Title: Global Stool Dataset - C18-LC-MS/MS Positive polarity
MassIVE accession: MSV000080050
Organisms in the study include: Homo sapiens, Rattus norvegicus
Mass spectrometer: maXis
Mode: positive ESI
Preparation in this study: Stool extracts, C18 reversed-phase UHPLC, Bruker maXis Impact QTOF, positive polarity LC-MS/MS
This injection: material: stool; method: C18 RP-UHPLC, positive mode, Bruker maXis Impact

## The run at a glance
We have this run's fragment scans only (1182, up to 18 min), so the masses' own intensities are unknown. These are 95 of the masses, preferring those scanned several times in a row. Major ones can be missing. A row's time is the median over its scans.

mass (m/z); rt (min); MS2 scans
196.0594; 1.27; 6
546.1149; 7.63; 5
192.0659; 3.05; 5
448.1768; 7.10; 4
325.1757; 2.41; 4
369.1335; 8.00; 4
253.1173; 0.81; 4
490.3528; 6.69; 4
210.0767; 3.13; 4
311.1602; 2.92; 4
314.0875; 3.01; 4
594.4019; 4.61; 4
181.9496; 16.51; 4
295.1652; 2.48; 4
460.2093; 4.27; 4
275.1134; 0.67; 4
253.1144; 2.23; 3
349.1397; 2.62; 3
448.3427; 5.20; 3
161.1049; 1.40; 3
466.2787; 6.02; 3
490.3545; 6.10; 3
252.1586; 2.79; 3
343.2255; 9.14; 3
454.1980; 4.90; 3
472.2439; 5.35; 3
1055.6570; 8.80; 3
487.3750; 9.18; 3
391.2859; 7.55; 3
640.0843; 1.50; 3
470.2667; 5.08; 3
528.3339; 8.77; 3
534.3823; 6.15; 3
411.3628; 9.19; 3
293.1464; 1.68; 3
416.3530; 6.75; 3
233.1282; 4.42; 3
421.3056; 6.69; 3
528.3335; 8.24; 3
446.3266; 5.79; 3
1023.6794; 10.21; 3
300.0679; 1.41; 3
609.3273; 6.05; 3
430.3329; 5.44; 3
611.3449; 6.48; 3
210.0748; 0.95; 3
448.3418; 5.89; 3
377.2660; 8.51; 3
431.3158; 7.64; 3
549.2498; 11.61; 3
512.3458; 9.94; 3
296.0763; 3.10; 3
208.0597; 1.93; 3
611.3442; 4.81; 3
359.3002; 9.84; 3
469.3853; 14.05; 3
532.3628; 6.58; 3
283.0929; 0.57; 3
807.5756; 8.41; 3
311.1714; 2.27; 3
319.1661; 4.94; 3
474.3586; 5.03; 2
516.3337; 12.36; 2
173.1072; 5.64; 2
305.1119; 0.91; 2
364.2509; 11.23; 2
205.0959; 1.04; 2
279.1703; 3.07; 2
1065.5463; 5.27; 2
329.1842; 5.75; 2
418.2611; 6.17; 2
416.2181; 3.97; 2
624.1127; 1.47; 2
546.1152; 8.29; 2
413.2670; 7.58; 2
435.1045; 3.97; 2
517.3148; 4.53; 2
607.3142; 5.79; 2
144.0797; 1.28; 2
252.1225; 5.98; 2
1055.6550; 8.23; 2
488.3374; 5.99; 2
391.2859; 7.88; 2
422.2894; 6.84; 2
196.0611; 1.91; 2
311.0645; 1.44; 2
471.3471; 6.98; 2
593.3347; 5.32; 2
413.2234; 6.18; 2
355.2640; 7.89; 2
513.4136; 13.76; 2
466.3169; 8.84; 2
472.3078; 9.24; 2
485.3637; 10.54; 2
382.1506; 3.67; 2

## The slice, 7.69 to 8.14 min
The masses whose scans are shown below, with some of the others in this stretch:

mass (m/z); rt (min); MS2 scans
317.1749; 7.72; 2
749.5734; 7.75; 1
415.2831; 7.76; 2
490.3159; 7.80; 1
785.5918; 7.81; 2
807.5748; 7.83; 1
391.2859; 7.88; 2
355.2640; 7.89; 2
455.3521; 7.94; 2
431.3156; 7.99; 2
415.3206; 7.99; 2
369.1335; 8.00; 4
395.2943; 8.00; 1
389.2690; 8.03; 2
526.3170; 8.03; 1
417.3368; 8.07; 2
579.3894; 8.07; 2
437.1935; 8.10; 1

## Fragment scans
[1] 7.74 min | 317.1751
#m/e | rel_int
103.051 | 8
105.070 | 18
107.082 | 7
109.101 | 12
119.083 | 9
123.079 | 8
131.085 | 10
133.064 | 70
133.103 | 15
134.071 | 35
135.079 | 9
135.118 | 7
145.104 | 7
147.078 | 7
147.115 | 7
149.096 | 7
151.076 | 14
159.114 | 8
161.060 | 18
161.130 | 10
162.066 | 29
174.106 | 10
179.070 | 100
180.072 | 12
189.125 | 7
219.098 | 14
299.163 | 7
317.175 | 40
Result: Ion formula C19H25O4+; adduct and structure open. (p = 0.99).
Peaks: 105.070 C8H9+; 109.101 C8H13+; 123.079 C8H11O+; 131.085 C10H11+; 133.064 C9H9O+; 149.096 C10H13O+; 151.076 C9H11O2+; 161.060 C10H9O2+; 179.070 C10H11O3+; 299.163 C19H23O3+ (H2O lost); 317.175 C19H25O4+ (precursor)

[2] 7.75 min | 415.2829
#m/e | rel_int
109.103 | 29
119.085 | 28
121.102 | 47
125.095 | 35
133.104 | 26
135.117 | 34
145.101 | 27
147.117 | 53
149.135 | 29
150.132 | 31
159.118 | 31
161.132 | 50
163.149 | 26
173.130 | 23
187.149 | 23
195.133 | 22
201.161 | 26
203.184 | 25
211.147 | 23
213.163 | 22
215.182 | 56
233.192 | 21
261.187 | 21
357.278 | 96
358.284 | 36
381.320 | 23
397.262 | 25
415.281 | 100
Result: [M+Na]+ of C24H40O4; probably ChenoDeoxyCholic acid, CC(CCC(=O)O)C1CCC2C3C(O)CC4CC(O)CCC4(C)C3CCC12C or a near isomer.

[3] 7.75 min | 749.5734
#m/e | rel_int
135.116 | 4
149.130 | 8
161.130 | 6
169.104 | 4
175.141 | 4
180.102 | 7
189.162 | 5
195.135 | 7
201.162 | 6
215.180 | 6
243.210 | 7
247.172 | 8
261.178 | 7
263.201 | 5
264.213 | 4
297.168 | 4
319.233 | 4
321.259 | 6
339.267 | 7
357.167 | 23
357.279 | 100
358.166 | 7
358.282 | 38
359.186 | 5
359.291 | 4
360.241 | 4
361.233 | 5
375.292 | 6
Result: Tentative composition C48H77O6+. (p = 0.81).
Peaks: 201.162 C15H21+; 215.180 C16H23+; 243.210 C18H27+; 263.201 C17H27O2+; 297.168 C16H25O5+; 321.259 C24H33+; 339.267 C24H35O+; 357.167 C21H25O5+; 357.279 C24H37O2+; 359.186 C21H27O5+; 359.291 C24H39O2+

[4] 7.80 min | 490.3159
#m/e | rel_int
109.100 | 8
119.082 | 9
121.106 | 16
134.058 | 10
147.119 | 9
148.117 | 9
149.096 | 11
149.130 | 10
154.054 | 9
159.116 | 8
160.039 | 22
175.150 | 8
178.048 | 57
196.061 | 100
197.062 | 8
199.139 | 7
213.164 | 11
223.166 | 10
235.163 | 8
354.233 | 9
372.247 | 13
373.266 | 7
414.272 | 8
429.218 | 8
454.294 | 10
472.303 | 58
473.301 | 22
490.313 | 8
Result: Tentative composition C28H44NO6+. Another ion of the same compound would help confirm this. (p = 0.68).
Peaks: 109.100 C8H13+; 149.096 C10H13O+; 159.116 C12H15+; 160.039 C9H6NO2+; 196.061 C9H10NO4+; 213.164 C16H21+; 454.294 C28H40NO4+ (2 H2O lost); 472.303 C28H42NO5+ (H2O lost); 490.313 C28H44NO6+ (precursor)

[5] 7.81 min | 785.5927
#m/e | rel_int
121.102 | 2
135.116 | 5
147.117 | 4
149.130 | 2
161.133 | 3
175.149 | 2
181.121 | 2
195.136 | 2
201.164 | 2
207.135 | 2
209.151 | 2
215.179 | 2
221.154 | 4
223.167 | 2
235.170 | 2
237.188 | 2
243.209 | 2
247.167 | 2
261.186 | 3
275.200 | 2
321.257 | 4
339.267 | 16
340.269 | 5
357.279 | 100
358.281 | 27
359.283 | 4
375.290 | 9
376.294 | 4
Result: Comes out with scan 2, and together they fit one molecule, C24H40O4, as [M+Na]+ there and [2M+H]+ here. The ion is then C48H81O8+.
Peaks: 135.116 C10H15+; 147.117 C11H15+; 321.257 C24H33+; 339.267 C24H35O+; 357.279 C24H37O2+; 375.290 C24H39O3+

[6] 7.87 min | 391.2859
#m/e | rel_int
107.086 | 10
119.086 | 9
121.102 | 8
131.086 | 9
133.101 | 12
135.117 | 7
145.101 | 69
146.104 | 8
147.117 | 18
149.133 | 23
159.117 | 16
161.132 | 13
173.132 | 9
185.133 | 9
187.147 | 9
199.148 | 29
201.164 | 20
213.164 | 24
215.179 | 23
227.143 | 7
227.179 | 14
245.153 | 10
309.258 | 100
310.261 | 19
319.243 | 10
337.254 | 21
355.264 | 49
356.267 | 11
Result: [M+H]+, C24H38O4, CC(CCC(=O)O)C1CCC2C3CCC4CC(O)CCC4(C)C3CC(=O)C12C, 12-Ketolithocholic acid [level 2]. Class: Steroids and steroid derivatives.
Peaks: 107.086 C8H11+; 119.086 C9H11+; 121.102 C9H13+; 131.086 C10H11+; 133.101 C10H13+; 135.117 C10H15+; 145.101 C11H13+; 147.117 C11H15+; 149.133 C11H17+; 159.117 C12H15+; 161.132 C12H17+; 173.132 C13H17+; 185.133 C14H17+; 187.147 C14H19+; 199.148 C15H19+; 201.164 C15H21+; 213.164 C16H21+; 215.179 C16H23+; 227.179 C17H23+; 245.153 C16H21O2+; 309.258 C23H33+; 319.243 C24H31+; 337.254 C24H33O+ (3 H2O lost); 355.264 C24H35O2+ (2 H2O lost)

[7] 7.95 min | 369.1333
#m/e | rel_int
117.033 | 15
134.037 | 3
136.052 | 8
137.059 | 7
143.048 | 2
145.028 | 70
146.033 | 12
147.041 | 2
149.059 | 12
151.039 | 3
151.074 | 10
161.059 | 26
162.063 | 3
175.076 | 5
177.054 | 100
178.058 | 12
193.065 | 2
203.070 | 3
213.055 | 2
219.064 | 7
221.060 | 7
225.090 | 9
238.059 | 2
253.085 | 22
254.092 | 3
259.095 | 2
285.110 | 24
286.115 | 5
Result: Level 2: curcumin | C21H20O6 | [M+H]+ | COc1cc(C=CC(=O)CC(=O)C=Cc2ccc(O)c(OC)c2)ccc1O Could also be COc1cc(C=CC(=O)C=C(O)C=Cc2ccc(O)c(OC)c2)ccc1O. (Phenylpropanoids and polyketides / Diarylheptanoids).
Peaks: 117.033 C8H5O+; 137.059 C8H9O2+; 145.028 C9H5O2+; 149.059 C9H9O2+; 151.074 C9H11O2+; 161.059 C10H9O2+; 175.076 C11H11O2+; 177.054 C10H9O3+; 193.065 C14H9O+; 219.064 C12H11O4+; 221.060 C15H9O2+; 225.090 C15H13O2+; 253.085 C16H13O3+; 285.110 C17H17O4+ (C4H4O2 lost)

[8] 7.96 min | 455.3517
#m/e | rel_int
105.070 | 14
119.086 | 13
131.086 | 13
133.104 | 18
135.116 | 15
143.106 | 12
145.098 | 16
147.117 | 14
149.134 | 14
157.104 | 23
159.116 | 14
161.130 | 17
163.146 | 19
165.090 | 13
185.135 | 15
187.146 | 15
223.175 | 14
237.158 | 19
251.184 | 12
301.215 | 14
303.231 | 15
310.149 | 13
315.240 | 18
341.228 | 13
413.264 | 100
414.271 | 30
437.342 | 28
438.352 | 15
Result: Ion formula C30H47O3+; adduct and structure open. Some main peaks are unassigned, so the spectrum may be mixed.

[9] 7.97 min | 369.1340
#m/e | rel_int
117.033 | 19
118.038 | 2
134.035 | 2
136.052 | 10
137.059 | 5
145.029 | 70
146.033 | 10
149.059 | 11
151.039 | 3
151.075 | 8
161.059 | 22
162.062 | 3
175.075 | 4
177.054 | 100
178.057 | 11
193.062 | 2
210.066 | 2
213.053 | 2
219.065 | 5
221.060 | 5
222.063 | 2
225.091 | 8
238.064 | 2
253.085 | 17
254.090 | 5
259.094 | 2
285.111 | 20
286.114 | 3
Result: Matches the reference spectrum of curcumin. Formula C21H20O6, ion [M+H]+, structure c1cc(O)c(OC)cc1C=CC(=O)CC(=O)C=Cc1ccc(O)c(OC)c1. The spectrum does not separate it from COc1ccc(C=CC(=O)CC(=O)C=Cc2cccc(O)c2OC)cc1O. (Phenylpropanoids and polyketides / Diarylheptanoids).
Peaks: 117.033 C8H5O+; 137.059 C8H9O2+; 145.029 C9H5O2+; 149.059 C9H9O2+; 151.075 C9H11O2+; 161.059 C10H9O2+; 175.075 C11H11O2+; 177.054 C10H9O3+; 219.065 C12H11O4+; 221.060 C15H9O2+; 225.091 C15H13O2+; 253.085 C16H13O3+; 285.111 C17H17O4+ (C4H4O2 lost)

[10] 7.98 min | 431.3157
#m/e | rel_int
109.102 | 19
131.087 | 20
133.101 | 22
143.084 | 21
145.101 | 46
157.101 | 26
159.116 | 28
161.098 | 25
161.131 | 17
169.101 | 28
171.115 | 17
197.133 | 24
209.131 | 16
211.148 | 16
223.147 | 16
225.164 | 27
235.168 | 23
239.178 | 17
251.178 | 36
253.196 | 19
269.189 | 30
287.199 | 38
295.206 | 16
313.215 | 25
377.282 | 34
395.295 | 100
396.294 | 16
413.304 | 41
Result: Ion formula C27H43O4+; adduct and structure open. (p = 1.00). Likely class: Steroids and steroid derivatives.
Peaks: 109.102 C8H13+; 133.101 C10H13+; 143.084 C11H11+; 145.101 C11H13+; 157.101 C12H13+; 159.116 C12H15+; 161.131 C12H17+; 169.101 C13H13+; 171.115 C13H15+; 197.133 C15H17+; 209.131 C16H17+; 211.148 C16H19+; 223.147 C17H19+; 225.164 C17H21+; 235.168 C15H23O2+; 239.178 C18H23+; 253.196 C19H25+; 269.189 C19H25O+; 287.199 C19H27O2+; 313.215 C21H29O2+; 377.282 C27H37O+ (3 H2O lost); 395.295 C27H39O2+ (2 H2O lost); 413.304 C27H41O3+ (H2O lost)

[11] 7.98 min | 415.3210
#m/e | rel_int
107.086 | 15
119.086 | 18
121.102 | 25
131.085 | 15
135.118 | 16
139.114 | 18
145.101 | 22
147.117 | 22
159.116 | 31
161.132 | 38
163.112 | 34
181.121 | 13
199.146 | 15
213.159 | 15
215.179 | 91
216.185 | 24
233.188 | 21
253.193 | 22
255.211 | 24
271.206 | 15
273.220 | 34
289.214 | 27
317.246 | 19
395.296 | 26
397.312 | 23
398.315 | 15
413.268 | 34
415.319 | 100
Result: Ion formula C27H43O3+; adduct and structure open. (p = 1.00).
Peaks: 107.086 C8H11+; 119.086 C9H11+; 121.102 C9H13+; 131.085 C10H11+; 145.101 C11H13+; 147.117 C11H15+; 159.116 C12H15+; 161.132 C12H17+; 163.112 C11H15O+; 181.121 C11H17O2+; 199.146 C15H19+; 215.179 C16H23+; 233.188 C16H25O+; 253.193 C19H25+; 255.211 C19H27+; 271.206 C19H27O+; 273.220 C19H29O+; 289.214 C19H29O2+; 317.246 C21H33O2+ (C6H10O lost); 397.312 C27H41O2+ (H2O lost); 415.319 C27H43O3+ (precursor)

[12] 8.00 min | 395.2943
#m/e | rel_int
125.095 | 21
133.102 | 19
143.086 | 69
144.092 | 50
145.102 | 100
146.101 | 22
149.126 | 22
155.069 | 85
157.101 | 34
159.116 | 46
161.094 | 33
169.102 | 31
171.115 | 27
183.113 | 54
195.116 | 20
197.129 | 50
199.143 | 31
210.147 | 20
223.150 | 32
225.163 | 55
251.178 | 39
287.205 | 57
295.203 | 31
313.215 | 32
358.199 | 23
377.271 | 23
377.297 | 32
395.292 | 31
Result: Tentative composition C27H39O2+. Some main peaks are unassigned, so the spectrum may be mixed.

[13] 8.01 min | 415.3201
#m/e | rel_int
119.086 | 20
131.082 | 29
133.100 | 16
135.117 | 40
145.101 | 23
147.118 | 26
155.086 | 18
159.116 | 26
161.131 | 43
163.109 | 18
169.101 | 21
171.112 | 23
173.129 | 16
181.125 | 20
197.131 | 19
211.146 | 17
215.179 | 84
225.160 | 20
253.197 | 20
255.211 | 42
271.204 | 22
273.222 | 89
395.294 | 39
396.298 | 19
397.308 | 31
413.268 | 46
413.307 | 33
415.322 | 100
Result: C27H43O3+; most likely C27H42O3 as [M+H]+. No structure assigned. (p = 0.72).
Possible structures for C27H42O3 [M+H]+ (probability): C=C1C2C(CC3C4CCC5CC(O)CCC5(C)C4CCC32C)OC12CCC(C)CO2, p=9%; CC1COC23OC4CC5C6CCC7CC(O)CCC7(C)C6CCC5(C)C4C2(C)C3C1, p=9%; something else, p=82%
Peaks: 119.086 C9H11+; 133.100 C10H13+; 135.117 C10H15+; 145.101 C11H13+; 147.118 C11H15+; 155.086 C12H11+; 159.116 C12H15+; 161.131 C12H17+; 169.101 C13H13+; 197.131 C15H17+; 211.146 C16H19+; 215.179 C16H23+; 255.211 C19H27+; 271.204 C19H27O+; 273.222 C19H29O+; 397.308 C27H41O2+ (H2O lost); 415.322 C27H43O3+ (precursor)

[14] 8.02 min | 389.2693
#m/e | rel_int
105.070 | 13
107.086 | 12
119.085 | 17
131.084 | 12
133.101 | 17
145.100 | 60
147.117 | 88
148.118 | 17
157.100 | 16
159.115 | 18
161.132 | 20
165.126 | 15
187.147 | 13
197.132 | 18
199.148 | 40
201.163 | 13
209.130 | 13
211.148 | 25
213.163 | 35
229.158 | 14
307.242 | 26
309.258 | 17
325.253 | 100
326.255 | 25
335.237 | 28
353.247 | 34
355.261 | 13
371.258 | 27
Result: Ion formula C24H37O4+; adduct and structure open. (p = 1.00). Likely class: Steroids and steroid derivatives.
Peaks: 105.070 C8H9+; 107.086 C8H11+; 119.085 C9H11+; 131.084 C10H11+; 133.101 C10H13+; 145.100 C11H13+; 147.117 C11H15+; 157.100 C12H13+; 161.132 C12H17+; 165.126 C11H17O+; 187.147 C14H19+; 197.132 C15H17+; 199.148 C15H19+; 201.163 C15H21+; 209.130 C16H17+; 211.148 C16H19+; 213.163 C16H21+; 229.158 C16H21O+; 307.242 C23H31+; 309.258 C23H33+ (CH4O4 lost); 325.253 C23H33O+ (CH2O2 + H2O lost); 335.237 C24H31O+ (3 H2O lost); 353.247 C24H33O2+ (2 H2O lost); 371.258 C24H35O3+ (H2O lost)

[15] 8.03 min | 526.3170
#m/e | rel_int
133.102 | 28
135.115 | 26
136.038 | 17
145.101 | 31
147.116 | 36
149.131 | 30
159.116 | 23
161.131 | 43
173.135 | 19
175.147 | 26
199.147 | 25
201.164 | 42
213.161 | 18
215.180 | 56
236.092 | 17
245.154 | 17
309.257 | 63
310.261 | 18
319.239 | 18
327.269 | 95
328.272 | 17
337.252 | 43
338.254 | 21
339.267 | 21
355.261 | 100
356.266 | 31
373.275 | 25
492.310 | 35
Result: Formula candidates: C31H44NO6+ 0.51. Assuming C31H44NO6+: peaks explained: 373.275 C24H37O3+, 355.261 C24H35O2+, 339.267 C24H35O+, 337.252 C24H33O+, 327.269 C23H35O+, 319.239 C24H31+, 309.257 C23H33+, 245.154 C16H21O2+, 236.092 C12H14NO4+, 215.180 C16H23+, 201.164 C15H21+, 199.147 C15H19+, 175.147 C13H19+, 161.131 C12H17+, 159.116 C12H15+, 149.131 C11H17+, 147.116 C11H15+, 145.101 C11H13+, 136.038 C7H6NO2+, 135.115 C10H15+. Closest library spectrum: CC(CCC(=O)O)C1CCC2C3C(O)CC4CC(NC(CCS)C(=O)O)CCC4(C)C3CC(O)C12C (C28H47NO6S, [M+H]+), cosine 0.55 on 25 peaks; too weak to name it. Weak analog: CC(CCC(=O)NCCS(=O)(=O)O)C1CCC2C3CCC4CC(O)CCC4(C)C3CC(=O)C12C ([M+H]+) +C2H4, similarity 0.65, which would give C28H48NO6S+.

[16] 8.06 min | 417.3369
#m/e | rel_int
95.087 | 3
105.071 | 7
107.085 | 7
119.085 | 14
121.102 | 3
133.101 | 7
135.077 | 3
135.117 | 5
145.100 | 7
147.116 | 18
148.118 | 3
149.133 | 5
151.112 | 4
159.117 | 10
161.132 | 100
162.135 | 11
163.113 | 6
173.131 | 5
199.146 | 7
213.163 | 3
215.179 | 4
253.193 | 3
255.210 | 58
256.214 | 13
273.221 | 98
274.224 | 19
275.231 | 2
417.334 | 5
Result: Level 3: C27H44O3 | [M+H]+ | Tigogenin or isomer | CC1CCC2(OC1)OC1CC3C4CCC5CC(O)CCC5(C)C4CCC3(C)C1C2C. Compound class: Lipids and lipid-like molecules / Prenol lipids.
Peaks: 105.071 C8H9+; 107.085 C8H11+; 119.085 C9H11+; 121.102 C9H13+; 133.101 C10H13+; 135.117 C10H15+; 145.100 C11H13+; 147.116 C11H15+; 149.133 C11H17+; 159.117 C12H15+; 161.132 C12H17+; 199.146 C15H19+; 213.163 C16H21+; 255.210 C19H27+; 273.221 C19H29O+; 417.334 C27H45O3+ (precursor)

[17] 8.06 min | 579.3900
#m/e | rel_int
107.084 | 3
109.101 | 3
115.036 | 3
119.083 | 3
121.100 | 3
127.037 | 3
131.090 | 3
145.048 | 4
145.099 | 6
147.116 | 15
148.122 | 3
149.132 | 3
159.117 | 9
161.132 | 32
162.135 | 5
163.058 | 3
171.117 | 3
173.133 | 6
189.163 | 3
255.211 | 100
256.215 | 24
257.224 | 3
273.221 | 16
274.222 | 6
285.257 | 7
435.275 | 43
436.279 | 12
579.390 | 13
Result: Formula C33H54O8, ion [M+H]+. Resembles Timosaponin a1 (CC1CCC2(OC1)OC1CC3C4CCC5CC(OC6OC(CO)C(O)C(O)C6O)CCC5(C)C4CCC3(C)C1C2C) but not peak for peak; possibly an isomer. (Steroids and steroid derivatives).
Peaks: 147.116 C11H15+; 159.117 C12H15+; 161.132 C12H17+; 173.133 C13H17+; 255.211 C19H27+; 273.221 C19H29O+; 285.257 C21H33+; 435.275 C25H39O6+; 579.390 C33H55O8+ (precursor)

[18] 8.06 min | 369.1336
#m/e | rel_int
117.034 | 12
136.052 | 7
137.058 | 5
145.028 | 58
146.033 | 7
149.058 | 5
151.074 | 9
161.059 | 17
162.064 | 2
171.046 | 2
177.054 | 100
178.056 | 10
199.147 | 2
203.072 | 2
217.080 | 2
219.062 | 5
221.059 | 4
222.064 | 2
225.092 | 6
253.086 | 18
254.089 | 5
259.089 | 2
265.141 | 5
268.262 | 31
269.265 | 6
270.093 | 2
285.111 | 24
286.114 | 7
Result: Tentatively curcumin, COc1cc(C=CC(=O)CC(=O)C=Cc2ccc(O)c(OC)c2)ccc1O (C21H20O6, [M+H]+). (p = 0.64).
Possible structures for C21H20O6 [M+H]+ (probability): curcumin, COc1cc(C=CC(=O)CC(=O)C=Cc2ccc(O)c(OC)c2)ccc1O, p=64%; something else, p=36%
Peaks: 117.034 C8H5O+; 137.058 C8H9O2+; 145.028 C9H5O2+; 149.058 C9H9O2+; 151.074 C9H11O2+; 161.059 C10H9O2+; 177.054 C10H9O3+; 225.092 C15H13O2+; 253.086 C16H13O3+; 285.111 C17H17O4+ (C4H4O2 lost)

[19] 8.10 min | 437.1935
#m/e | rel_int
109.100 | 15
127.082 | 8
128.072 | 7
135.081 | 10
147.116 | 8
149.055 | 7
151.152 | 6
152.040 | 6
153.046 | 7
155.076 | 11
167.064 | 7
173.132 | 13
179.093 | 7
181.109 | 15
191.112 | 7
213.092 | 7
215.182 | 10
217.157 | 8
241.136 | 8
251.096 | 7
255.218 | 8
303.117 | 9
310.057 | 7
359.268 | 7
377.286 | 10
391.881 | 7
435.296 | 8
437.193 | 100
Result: Tentative composition C24H30NaO6+. This scan alone may not settle the call.

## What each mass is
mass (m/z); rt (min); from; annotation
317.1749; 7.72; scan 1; C19H25O4+
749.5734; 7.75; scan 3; tentatively C48H77O6+
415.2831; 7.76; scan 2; likely ChenoDeoxyCholic acid or an isomer, C24H40O4 [M+Na]+
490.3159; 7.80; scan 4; tentatively C28H44NO6+
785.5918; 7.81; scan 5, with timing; probably [2M+H]+ of the molecule that gives 415.2831 (likely ChenoDeoxyCholic acid or an isomer)
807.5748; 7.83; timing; probably [2M+Na]+ of the molecule that gives 415.2831 (likely ChenoDeoxyCholic acid or an isomer)
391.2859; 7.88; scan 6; putatively 12-Ketolithocholic acid, C24H38O4 [M+H]+
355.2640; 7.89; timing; probably [M+H-2H2O]+ of the molecule that gives 391.2859 (putatively 12-Ketolithocholic acid)
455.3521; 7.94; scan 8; probably C30H47O3+ (the spectrum may be mixed)
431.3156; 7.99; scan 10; C27H43O4+
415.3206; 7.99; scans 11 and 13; probably C27H42O3 [M+H]+
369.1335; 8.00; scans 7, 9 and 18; putatively curcumin or an isomer, C21H20O6 [M+H]+
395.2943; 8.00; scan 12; tentatively C27H39O2+ (the spectrum may be mixed)
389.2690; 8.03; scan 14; C24H37O4+
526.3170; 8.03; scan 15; not assigned
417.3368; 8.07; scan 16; tentatively Tigogenin or an isomer, C27H44O3 [M+H]+
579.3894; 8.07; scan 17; tentatively Timosaponin a1 or an isomer, C33H54O8 [M+H]+
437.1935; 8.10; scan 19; tentatively C24H30NaO6+

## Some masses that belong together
- At 7.76 min, 3 masses probably come from one molecule, likely ChenoDeoxyCholic acid or an isomer (C24H40O4): 415.2831 [M+Na]+, 785.5918 [2M+H]+ and 807.5748 [2M+Na]+.
- At 7.88 min, 2 masses probably come from one molecule, putatively 12-Ketolithocholic acid (C24H38O4): 391.2859 [M+H]+ and 355.2640 [M+H-2H2O]+.